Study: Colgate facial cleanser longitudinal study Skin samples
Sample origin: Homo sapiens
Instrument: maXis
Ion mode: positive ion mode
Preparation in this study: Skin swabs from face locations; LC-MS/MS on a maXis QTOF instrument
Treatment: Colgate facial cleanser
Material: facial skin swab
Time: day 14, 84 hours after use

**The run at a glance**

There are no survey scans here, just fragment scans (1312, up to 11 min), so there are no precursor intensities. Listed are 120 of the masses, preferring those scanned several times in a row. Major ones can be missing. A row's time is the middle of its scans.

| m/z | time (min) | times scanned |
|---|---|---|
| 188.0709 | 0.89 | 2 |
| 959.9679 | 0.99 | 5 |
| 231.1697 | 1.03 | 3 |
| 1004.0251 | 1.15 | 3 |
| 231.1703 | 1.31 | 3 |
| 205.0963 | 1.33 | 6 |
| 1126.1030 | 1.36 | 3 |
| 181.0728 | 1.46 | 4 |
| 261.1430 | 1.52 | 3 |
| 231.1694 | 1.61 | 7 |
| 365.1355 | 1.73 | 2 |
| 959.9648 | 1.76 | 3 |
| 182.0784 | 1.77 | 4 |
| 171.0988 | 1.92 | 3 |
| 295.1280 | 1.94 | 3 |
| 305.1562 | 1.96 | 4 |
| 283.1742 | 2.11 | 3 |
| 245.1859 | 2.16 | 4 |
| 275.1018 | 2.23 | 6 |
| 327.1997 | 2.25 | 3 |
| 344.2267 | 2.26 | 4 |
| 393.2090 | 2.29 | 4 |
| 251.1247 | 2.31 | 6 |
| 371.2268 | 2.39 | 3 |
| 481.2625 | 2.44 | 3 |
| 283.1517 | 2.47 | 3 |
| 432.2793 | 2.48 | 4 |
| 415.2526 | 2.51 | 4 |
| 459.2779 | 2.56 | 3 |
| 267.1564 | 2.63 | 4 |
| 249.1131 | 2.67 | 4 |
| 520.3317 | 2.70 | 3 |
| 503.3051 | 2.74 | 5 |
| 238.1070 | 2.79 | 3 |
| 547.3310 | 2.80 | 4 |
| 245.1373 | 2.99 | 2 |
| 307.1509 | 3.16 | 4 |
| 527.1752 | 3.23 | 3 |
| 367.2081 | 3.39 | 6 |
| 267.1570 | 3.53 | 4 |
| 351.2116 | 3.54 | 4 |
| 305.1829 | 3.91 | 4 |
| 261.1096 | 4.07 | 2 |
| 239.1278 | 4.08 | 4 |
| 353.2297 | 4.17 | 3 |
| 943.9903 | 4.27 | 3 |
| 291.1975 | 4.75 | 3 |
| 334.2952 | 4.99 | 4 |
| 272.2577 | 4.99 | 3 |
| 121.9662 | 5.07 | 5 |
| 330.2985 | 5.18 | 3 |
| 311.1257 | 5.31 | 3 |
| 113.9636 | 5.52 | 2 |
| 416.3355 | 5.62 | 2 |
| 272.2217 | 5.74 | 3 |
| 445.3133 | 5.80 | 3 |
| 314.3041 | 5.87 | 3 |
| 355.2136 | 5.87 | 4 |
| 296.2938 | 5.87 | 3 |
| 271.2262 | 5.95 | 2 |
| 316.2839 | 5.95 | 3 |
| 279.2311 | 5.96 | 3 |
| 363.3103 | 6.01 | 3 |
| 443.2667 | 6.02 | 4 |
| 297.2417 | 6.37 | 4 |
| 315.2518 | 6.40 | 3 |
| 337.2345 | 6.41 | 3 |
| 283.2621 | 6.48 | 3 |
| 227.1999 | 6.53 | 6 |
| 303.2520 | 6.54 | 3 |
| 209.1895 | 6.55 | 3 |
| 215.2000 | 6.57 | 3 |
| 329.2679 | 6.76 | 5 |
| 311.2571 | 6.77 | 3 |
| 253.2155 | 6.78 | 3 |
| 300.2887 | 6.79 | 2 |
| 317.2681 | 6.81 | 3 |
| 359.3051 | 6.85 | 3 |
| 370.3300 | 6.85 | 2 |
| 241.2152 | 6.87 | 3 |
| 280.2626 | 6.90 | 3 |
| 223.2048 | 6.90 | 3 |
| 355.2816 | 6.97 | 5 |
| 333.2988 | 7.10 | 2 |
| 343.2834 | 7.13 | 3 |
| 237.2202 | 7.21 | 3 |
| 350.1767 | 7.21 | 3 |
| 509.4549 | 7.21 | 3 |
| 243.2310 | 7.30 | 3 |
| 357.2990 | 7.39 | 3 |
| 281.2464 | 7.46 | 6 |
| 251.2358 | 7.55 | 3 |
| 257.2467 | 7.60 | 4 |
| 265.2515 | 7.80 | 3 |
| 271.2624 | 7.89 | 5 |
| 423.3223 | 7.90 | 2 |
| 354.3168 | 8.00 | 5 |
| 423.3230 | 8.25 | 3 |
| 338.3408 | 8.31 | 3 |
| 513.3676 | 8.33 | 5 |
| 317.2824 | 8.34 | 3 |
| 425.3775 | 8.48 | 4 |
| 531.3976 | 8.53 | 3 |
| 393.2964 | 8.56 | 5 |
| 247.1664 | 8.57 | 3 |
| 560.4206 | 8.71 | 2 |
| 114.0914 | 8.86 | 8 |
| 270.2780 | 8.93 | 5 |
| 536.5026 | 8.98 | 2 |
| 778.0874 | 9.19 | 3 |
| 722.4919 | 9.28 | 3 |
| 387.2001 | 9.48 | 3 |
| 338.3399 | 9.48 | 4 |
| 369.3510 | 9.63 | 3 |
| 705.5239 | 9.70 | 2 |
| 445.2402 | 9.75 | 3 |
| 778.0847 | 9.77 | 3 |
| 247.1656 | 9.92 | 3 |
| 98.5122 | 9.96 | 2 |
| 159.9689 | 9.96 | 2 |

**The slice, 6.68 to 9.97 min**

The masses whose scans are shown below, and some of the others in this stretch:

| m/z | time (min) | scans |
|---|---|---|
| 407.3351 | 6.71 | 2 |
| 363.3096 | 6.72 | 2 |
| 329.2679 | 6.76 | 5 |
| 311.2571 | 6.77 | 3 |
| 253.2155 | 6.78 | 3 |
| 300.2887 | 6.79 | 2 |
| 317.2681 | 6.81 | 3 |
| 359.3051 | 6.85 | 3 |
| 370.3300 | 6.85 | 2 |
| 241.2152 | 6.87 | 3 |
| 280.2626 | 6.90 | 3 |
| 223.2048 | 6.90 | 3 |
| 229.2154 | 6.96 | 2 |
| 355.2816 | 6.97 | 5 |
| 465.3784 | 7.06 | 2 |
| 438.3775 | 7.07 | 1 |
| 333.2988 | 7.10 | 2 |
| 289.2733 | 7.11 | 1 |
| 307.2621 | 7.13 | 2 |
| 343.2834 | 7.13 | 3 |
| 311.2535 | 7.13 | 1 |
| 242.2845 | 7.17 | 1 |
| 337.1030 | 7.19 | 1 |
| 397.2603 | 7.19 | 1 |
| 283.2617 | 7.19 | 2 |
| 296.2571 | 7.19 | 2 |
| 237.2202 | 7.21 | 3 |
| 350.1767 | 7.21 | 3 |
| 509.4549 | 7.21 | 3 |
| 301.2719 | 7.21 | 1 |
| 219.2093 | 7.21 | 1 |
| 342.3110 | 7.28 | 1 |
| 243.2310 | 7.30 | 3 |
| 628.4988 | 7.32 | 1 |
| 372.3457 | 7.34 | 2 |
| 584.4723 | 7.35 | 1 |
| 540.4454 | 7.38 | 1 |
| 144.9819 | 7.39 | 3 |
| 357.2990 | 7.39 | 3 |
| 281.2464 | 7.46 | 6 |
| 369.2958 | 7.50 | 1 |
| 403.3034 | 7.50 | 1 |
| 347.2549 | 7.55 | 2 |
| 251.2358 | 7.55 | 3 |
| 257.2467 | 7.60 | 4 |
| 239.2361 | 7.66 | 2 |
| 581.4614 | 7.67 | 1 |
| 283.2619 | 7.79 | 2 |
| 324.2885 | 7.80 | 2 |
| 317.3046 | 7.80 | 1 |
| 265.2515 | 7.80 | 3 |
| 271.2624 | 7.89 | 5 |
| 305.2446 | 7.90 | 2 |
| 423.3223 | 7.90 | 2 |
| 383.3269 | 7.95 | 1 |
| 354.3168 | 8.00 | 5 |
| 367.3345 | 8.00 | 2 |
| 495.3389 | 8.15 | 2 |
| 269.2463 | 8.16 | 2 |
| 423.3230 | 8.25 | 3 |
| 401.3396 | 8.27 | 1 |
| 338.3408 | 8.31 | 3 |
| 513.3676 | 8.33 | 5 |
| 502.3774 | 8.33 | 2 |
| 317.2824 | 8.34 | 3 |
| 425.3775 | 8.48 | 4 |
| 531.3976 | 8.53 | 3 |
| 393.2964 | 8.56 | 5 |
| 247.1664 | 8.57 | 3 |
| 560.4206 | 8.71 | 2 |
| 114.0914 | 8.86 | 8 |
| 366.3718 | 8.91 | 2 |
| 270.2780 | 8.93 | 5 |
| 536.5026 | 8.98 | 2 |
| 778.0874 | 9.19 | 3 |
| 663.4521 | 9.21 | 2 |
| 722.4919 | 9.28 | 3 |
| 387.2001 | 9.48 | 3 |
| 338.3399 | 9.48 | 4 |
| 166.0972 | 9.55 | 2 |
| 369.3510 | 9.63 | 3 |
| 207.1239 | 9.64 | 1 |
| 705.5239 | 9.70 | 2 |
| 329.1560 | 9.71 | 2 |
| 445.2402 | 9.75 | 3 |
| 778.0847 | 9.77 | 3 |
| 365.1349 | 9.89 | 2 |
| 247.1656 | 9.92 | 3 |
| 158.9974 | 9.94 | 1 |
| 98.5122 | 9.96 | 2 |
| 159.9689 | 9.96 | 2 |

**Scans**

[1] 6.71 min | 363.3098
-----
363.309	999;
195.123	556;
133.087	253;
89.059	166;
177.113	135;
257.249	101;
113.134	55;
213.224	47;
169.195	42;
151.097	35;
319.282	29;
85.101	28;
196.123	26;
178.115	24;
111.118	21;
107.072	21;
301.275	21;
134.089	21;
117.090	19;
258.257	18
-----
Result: Assigned product ions: 257.249 C16H33O2+, 195.123 C8H19O5+, 169.195 C12H25+. Level 3: C20H42O5 | [M+H]+ | 3,6,9,12-Tetraoxatetracosan-1-ol or isomer | CCCCCCCCCCCCOCCOCCOCCOCCO Chain, branch and double-bond positions are not determined.

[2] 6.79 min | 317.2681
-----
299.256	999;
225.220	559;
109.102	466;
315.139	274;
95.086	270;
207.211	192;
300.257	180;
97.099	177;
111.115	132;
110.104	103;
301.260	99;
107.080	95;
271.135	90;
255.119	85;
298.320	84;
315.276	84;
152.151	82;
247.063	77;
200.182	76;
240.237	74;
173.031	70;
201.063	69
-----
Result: Assigned ions: 299.256 C18H35O3+, 225.220 C15H29O+, 109.102 C8H13+. Likely formula C18H36O4 ([M+H]+, ion C18H37O4+). Estimated probability 0.93. Likely class: Glycerolipids.

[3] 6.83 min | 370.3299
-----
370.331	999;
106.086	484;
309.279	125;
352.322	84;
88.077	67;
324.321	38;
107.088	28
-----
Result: Fragment formulas: 352.322 C22H42NO2+, 309.279 C20H37O2+, 106.086 C4H12NO2+, 88.077 C4H10NO+. [M+H]+ of C22H43NO3. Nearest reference: FA 18:1 amide of diethanolamine; the fit is partial. (N-acyl amide)

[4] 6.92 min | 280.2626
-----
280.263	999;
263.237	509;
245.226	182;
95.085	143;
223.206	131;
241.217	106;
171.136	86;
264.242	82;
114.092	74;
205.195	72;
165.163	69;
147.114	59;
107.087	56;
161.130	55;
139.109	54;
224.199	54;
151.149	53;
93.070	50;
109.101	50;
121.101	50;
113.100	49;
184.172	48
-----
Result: Peaks explained: 263.237 C18H31O+, 245.226 C18H29+, 95.085 C7H11+. Lipid FA 18:2 amide (C18H33NO, [M+H]+); chains and positions are not fixed. Estimated probability 0.93.

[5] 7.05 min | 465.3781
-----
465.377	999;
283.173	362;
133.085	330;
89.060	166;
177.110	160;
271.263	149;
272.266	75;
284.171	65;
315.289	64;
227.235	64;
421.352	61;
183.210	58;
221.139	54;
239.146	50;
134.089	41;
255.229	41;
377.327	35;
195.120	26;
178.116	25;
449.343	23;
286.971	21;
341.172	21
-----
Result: Fragments: 421.352 C23H49O6+, 377.327 C21H45O5+, 315.289 C19H39O3+, 283.173 C12H27O7+, 271.263 C17H35O2+, 183.210 C13H27+. Likely formula C25H52O7 ([M+H]+, ion C25H53O7+). Estimated probability 0.95.
Possible structures for C25H52O7 [M+H]+ (probability):
CCCCCCCCCCCCCOCCOCCOCCOCCOCCOCCO, p=0.21
CC(C)CCCCCCCCCCOCCOCCOCCOCCOCCOCCO, p=0.12
none of these, p=0.67

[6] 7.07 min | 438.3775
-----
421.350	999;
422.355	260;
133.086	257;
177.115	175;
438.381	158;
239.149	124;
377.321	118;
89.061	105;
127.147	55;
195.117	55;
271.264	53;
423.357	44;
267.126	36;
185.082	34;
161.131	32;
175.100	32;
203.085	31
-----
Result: Assigned ions: 421.350 C23H49O6+, 239.149 C10H23O6+. Likely formula C23H48O6 ([M+NH4]+, ion C23H52NO6+). Estimated probability 0.94. Likely class: Organooxygen compounds.
Possible structures for C23H48O6 [M+NH4]+ (probability):
2-[2-[2-[2-(2-tridecoxyethoxy)ethoxy]ethoxy]ethoxy]ethanol, CCCCCCCCCCCCCOCCOCCOCCOCCOCCO, p=0.37
CCCCCCCCCCC(C)COCCOCCOCCOCCOCCO (in silico), p=0.03
none of these, p=0.60

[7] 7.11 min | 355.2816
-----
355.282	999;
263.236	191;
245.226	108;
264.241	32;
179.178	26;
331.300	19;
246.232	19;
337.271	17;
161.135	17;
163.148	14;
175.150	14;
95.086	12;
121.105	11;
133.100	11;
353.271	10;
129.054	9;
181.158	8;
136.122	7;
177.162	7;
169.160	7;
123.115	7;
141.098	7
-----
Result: Likely formula C21H38O4 ([M+H]+, ion C21H39O4+). Estimated probability 0.92. Likely class: Fatty Acyls.

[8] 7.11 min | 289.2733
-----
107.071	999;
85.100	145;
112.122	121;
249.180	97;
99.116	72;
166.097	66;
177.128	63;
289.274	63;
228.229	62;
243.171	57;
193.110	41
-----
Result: Assigned product ions: 107.071 C4H11O3+, 99.116 C7H15+, 85.100 C6H13+. Best ion formula, uncertain: C17H37O3+. Estimated probability 0.73.
Possible structures for C17H36O3 [M+H]+ (probability):
2-(2-tridecan-5-yloxyethoxy)ethanol, CCCCCCCCC(CCCC)OCCOCCO, p=0.05
2-(2-tridecoxyethoxy)ethanol, CCCCCCCCCCCCCOCCOCCO, p=0.04
2-(2-tridecan-6-yloxyethoxy)ethanol, CCCCCCCC(CCCCC)OCCOCCO, p=0.04
2-[2-(7-ethylundecan-5-yloxy)ethoxy]ethanol, CCCCC(CC)CC(CCCC)OCCOCCO, p=0.04
none of these, p=0.83

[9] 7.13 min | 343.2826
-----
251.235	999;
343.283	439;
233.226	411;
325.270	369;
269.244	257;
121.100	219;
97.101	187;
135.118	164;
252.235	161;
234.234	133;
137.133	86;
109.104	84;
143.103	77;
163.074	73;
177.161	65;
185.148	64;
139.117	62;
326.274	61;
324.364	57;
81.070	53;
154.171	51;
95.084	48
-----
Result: Likely formula C20H38O4 ([M+H]+, ion C20H39O4+). Estimated probability 0.94. Likely class: Glycerolipids.

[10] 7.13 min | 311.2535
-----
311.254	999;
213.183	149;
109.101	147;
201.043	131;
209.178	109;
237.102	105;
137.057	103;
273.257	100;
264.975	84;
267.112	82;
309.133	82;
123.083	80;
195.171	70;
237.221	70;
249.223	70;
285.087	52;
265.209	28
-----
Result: Best ion formula, uncertain: C17H36NaO3+. This ion alone may not settle the call.

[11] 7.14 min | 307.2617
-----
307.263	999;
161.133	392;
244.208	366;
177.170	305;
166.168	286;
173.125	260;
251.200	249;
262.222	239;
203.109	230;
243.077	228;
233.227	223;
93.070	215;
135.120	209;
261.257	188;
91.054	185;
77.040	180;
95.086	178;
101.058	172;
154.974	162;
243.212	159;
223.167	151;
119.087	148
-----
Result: Fragment formulas: 261.257 C19H33+, 251.200 C16H27O2+, 233.227 C17H29+, 161.133 C12H17+, 93.070 C7H9+, 91.054 C7H7+. Best ion formula, uncertain: C20H35O2+.

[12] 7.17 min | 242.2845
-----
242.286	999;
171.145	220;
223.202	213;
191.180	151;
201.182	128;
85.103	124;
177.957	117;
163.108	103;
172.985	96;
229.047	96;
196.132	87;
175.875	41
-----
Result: Best ion formula, uncertain: C16H36N+. Some main peaks are unassigned, so the spectrum may be mixed.

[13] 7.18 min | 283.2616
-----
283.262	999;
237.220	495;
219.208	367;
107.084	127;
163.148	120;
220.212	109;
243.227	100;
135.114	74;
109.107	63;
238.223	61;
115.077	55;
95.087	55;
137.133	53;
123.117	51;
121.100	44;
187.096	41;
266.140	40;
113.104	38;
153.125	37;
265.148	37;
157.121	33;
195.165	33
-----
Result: The ion is C18H35O2+. A better scan would help confirm this.

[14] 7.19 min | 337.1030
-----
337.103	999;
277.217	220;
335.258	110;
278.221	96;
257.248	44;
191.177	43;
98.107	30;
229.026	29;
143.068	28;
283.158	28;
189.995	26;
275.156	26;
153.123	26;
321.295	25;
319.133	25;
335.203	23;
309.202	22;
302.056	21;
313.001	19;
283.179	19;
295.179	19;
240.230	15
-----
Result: The ion is C18H18NaO5+. This ion alone may not settle the call.

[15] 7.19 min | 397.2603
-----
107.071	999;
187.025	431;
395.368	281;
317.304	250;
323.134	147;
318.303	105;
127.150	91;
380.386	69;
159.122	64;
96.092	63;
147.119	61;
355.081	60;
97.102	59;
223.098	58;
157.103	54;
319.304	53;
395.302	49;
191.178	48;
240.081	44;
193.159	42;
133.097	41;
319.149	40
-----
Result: Best ion formula, uncertain: C19H41O6S+. A better scan would help confirm this. Estimated probability 0.81.
Possible structures for C19H40O6S [M+H]+ (probability):
CCCCCCCCCCCC(CCS(=O)(=O)O)COCCOCCO, p=0.27
none of these, p=0.73

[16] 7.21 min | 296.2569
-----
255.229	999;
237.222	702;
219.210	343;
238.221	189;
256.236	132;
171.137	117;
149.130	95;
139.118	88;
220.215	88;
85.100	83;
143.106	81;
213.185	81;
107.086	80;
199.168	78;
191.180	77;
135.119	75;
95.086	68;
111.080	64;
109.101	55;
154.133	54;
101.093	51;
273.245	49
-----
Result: The ion is C18H34NO2+. This ion alone may not settle the call. Some main peaks are unassigned, so the spectrum may be mixed.

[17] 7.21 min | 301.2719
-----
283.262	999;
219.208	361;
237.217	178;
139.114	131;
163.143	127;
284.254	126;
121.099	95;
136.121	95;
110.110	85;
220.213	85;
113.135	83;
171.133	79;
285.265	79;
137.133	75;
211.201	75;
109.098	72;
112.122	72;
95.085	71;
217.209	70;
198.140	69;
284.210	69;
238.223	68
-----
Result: Assigned product ions: 283.262 C18H35O2+, 137.133 C10H17+, 95.085 C7H11+. Best ion formula, uncertain: C18H37O3+. Estimated probability 0.87. Likely class: Fatty Acyls.
Possible structures for C18H36O3 [M+H]+ (probability):
2-hydroxyoctadecanoate, CCCCCCCCCCCCCCCCC(O)C(=O)O, p=0.10
7-hydroxyoctadecanoic acid, CCCCCCCCCCCC(O)CCCCCC(=O)O, p=0.06
8-hydroxyoctadecanoic acid, CCCCCCCCCCC(O)CCCCCCC(=O)O, p=0.04
none of these, p=0.80

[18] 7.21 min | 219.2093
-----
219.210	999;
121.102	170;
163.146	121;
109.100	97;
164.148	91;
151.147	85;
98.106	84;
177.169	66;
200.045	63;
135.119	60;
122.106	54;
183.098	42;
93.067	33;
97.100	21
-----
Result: Fragments: 151.147 C11H19+, 121.102 C9H13+, 109.100 C8H13+, 97.100 C7H13+. Best ion formula, uncertain: C16H27+.

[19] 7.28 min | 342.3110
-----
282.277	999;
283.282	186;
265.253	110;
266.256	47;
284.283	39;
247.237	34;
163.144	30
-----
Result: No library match. Tentative formulas, best first: C19H40N3O2+ 0.31.

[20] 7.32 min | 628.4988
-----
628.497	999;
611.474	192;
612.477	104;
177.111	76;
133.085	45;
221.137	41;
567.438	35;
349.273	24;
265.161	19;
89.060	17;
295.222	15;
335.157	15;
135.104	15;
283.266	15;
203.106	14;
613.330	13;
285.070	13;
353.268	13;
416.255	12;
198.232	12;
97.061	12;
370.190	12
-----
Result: Fragment formulas: 611.474 C32H67O10+, 265.161 C19H21O+, 221.137 C10H21O5+, 177.111 C8H17O4+, 133.085 C6H13O3+, 89.060 C4H9O2+. Tentatively CCCCCCCCCCCCCCOCCOCCOCCOCCOCCOCCOCCOCCOCCO or a related isomer (C32H66O10, [M+NH4]+). Estimated probability 0.55.

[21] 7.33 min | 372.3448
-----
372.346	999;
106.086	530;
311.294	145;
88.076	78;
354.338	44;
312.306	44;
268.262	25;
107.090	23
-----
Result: Assigned product ions: 354.338 C22H44NO2+, 311.294 C20H39O2+, 106.086 C4H12NO2+, 88.076 C4H10NO+. [M+H]+ of C22H45NO3; probably N,N-bis(2-hydroxyethyl)octadecanamide, CCCCCCCCCCCCCCCCCC(=O)N(CCO)CCO or a near isomer. Estimated probability 0.75.

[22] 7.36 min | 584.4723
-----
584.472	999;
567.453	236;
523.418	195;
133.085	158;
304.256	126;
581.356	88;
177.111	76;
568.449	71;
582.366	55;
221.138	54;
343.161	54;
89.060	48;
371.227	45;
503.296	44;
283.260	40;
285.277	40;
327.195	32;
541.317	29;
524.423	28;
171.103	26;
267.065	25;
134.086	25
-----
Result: Fragment formulas: 523.418 C28H59O8+, 133.085 C6H13O3+. Best ion formula, uncertain: C30H66NO9+.

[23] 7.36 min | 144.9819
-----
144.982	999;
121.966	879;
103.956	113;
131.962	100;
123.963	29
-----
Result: Best ion formula, uncertain: C5H2N2NaS+. A better scan would help confirm this. Some main peaks are unassigned, so the spectrum may be mixed.

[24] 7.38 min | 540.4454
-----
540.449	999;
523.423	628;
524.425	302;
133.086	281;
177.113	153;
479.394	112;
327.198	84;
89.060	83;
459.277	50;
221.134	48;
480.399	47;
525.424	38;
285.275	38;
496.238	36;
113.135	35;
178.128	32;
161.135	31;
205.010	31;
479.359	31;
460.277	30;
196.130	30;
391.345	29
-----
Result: The ion is C28H62NO8+. This ion alone may not settle the call. Estimated probability 0.91.

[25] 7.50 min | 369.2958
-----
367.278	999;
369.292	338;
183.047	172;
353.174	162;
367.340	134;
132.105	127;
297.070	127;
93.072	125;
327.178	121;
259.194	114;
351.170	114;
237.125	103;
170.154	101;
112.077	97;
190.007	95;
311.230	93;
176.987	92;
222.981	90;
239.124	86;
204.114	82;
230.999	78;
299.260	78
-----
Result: Best ion formula, uncertain: C22H41O4+. A better scan would help confirm this. Some main peaks are unassigned, so the spectrum may be mixed.

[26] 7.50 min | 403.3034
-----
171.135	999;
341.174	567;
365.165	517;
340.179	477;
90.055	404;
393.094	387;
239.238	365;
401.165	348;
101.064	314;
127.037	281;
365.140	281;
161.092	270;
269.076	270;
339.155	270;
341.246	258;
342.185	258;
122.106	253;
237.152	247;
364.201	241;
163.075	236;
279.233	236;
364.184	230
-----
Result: The ion is C22H43O6+. A better scan would help confirm this. Some main peaks are unassigned, so the spectrum may be mixed.

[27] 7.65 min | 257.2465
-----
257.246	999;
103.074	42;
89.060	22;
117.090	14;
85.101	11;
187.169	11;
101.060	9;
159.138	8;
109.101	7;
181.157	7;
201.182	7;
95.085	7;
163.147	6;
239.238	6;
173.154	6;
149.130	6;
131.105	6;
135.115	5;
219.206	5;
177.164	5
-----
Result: Fragment formulas: 117.090 C6H13O2+, 103.074 C5H11O2+. The ion is C16H33O2+. Estimated probability 1.00. Likely class: Fatty Acyls. Possibly formed in the source.

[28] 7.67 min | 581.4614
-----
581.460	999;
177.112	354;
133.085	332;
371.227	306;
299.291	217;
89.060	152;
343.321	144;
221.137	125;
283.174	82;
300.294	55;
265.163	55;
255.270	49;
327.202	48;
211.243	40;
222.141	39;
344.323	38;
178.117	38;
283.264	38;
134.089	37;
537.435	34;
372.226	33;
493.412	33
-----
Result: Assigned ions: 371.227 C16H35O9+, 343.321 C21H43O3+, 327.202 C14H31O8+, 283.174 C12H27O7+, 265.163 C12H25O6+, 211.243 C15H31+. Likely formula C31H64O9 ([M+H]+, ion C31H65O9+). Estimated probability 0.96. Likely class: Organooxygen compounds.
Possible structures for C31H64O9 [M+H]+ (probability):
CCCCCCCCCCCCCCCOCCOCCOCCOCCOCCOCCOCCOCCO, p=0.28
none of these, p=0.72

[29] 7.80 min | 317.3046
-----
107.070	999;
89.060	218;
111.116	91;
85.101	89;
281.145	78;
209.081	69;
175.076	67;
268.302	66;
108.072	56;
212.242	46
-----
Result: Assigned ions: 111.116 C8H15+, 107.070 C4H11O3+, 85.101 C6H13+. Likely formula C19H40O3 ([M+H]+, ion C19H41O3+). Estimated probability 0.96.
Possible structures for C19H40O3 [M+H]+ (probability):
2-(2-pentadecoxyethoxy)ethanol, CCCCCCCCCCCCCCCOCCOCCO, p=0.50
2-[2-(3,7,11-trimethyldodecoxy)ethoxy]ethanol, CC(C)CCCC(C)CCCC(C)CCOCCOCCO, p=0.04
none of these, p=0.46

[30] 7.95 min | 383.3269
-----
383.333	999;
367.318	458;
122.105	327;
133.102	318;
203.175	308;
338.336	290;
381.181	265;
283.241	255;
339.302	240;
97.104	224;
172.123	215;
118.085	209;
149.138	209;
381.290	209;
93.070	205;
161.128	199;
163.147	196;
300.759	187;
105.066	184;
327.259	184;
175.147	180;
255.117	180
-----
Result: Best ion formula, uncertain: C27H43O+. A better scan would help confirm this. Some main peaks are unassigned, so the spectrum may be mixed.

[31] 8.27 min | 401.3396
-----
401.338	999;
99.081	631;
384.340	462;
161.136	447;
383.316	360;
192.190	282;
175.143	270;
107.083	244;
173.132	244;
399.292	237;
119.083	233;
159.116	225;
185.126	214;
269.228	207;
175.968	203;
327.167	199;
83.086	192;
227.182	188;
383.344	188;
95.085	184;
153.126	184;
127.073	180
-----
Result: Assigned ions: 269.228 C20H29+, 173.132 C13H17+, 159.116 C12H15+, 99.081 C6H11O+, 95.085 C7H11+, 83.086 C6H11+. Best ion formula, uncertain: C27H45O2+. Some main peaks are unassigned, so the spectrum may be mixed.

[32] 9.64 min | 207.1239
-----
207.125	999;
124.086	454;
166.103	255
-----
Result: Best ion formula, uncertain: C10H15N4O+. This ion alone may not settle the call. Estimated probability 0.74.

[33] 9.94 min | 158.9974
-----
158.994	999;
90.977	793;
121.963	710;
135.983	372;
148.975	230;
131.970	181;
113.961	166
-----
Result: Likely inorganic or metal-containing ion. Estimated probability 0.80.

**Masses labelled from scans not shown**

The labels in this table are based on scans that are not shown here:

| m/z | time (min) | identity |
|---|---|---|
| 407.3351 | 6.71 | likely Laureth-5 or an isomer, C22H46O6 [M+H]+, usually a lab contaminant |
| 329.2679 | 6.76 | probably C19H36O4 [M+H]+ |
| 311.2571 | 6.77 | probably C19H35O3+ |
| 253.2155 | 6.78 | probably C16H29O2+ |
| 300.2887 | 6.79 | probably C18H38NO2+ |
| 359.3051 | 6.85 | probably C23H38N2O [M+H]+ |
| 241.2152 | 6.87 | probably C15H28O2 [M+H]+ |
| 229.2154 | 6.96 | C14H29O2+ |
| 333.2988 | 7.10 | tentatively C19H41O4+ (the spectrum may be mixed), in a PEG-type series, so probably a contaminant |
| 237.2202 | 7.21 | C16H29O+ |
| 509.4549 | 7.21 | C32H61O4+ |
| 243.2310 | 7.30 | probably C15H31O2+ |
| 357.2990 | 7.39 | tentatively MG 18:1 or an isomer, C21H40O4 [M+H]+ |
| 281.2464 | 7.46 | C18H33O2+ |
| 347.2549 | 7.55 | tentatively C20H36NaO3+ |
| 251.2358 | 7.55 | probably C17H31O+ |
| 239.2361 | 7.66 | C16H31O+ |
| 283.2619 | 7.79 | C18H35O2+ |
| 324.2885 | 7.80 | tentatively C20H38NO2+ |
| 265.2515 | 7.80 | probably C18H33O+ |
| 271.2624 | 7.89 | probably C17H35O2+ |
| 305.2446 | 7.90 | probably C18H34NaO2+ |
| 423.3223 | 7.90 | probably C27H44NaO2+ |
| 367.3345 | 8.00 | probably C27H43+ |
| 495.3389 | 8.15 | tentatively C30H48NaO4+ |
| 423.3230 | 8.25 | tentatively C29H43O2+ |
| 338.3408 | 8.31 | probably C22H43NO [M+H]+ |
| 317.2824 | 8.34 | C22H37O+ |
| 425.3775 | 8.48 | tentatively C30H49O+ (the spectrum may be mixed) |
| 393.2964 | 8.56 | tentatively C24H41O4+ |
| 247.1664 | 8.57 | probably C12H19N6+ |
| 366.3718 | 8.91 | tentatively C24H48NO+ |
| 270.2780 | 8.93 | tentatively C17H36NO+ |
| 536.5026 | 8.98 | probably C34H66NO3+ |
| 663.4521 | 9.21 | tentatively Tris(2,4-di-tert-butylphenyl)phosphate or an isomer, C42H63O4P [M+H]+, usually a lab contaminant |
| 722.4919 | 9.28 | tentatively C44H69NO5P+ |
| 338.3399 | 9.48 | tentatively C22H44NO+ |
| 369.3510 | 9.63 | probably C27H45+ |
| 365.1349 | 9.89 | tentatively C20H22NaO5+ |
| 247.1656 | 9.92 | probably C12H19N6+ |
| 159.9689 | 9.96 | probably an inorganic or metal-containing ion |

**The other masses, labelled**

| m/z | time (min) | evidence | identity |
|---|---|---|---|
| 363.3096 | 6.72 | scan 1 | tentatively 3,6,9,12-Tetraoxatetracosan-1-ol or an isomer, C20H42O5 [M+H]+, usually a lab contaminant |
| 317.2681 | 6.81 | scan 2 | probably C18H36O4 [M+H]+ |
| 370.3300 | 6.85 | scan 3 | tentatively FA 18:1 amide of diethanolamine or an isomer, C22H43NO3 [M+H]+, usually a lab contaminant |
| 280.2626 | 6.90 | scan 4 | FA 18:2 amide, C18H33NO [M+H]+ |
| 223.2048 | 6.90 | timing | probably [M+H-H2O]+ of the molecule that gives 241.2152 (C15H28O2) |
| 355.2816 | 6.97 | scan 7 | probably C21H38O4 [M+H]+ |
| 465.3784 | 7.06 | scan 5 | probably C25H52O7 [M+H]+, in a PEG-type series, so probably a contaminant |
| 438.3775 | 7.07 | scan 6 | probably C23H48O6 [M+NH4]+ |
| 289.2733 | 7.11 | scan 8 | tentatively C17H37O3+, in a PEG-type series, so probably a contaminant |
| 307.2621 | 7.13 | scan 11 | tentatively C20H35O2+ |
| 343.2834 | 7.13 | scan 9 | probably C20H38O4 [M+H]+ |
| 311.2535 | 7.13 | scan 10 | tentatively C17H36NaO3+ |
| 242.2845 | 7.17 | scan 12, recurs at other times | tentatively C16H36N+ (the spectrum may be mixed) (perhaps background, or a peak's tail) |
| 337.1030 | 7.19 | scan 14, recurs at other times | probably C18H18NaO5+ (perhaps background, or a peak's tail) |
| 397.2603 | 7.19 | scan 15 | tentatively C19H41O6S+ |
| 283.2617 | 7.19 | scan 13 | probably C18H35O2+ |
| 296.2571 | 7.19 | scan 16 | probably C18H34NO2+ (the spectrum may be mixed) |
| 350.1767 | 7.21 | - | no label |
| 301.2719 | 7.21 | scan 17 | tentatively C18H37O3+ |
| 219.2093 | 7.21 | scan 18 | tentatively C16H27+ |
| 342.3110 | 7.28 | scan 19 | no label |
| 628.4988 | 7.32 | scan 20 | tentatively CCCCCCCCCCCCCCOCCOCCOCCOCCOCCOCCOCCOCCOCCO or an isomer, C32H66O10 [M+NH4]+, usually a lab contaminant |
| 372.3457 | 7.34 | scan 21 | likely N,N-bis(2-hydroxyethyl)octadecanamide or an isomer, C22H45NO3 [M+H]+, usually a lab contaminant |
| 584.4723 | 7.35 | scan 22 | tentatively C30H66NO9+ |
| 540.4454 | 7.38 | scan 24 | probably C28H62NO8+ |
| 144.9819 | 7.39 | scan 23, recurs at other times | tentatively C5H2N2NaS+ (the spectrum may be mixed) (perhaps background, or a peak's tail) |
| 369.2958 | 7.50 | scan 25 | tentatively C22H41O4+ (the spectrum may be mixed) |
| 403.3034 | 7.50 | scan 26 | probably C22H43O6+ (the spectrum may be mixed) |
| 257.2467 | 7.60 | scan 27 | C16H33O2+ |
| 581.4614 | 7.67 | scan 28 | probably C31H64O9 [M+H]+, in a PEG-type series, so probably a contaminant |
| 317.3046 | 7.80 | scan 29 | probably C19H40O3 [M+H]+, in a PEG-type series, so probably a contaminant |
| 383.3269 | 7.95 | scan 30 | tentatively C27H43O+ (the spectrum may be mixed) |
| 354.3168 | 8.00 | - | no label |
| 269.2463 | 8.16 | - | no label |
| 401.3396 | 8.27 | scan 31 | tentatively C27H45O2+ (the spectrum may be mixed) |
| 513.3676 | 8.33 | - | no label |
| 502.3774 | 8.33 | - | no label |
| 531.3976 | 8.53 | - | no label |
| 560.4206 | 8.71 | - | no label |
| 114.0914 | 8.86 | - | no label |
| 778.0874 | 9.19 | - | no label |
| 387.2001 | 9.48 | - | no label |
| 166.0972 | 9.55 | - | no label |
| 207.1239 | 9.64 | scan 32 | tentatively C10H15N4O+ |
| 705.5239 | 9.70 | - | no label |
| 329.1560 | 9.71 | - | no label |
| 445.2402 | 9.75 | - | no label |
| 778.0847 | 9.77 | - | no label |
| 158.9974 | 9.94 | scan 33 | probably an inorganic or metal-containing ion |
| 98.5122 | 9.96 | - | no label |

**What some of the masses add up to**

- At 6.87 min, 2 masses probably come from one molecule, C15H28O2: 241.2152 [M+H]+ and 223.2048 [M+H-H2O]+.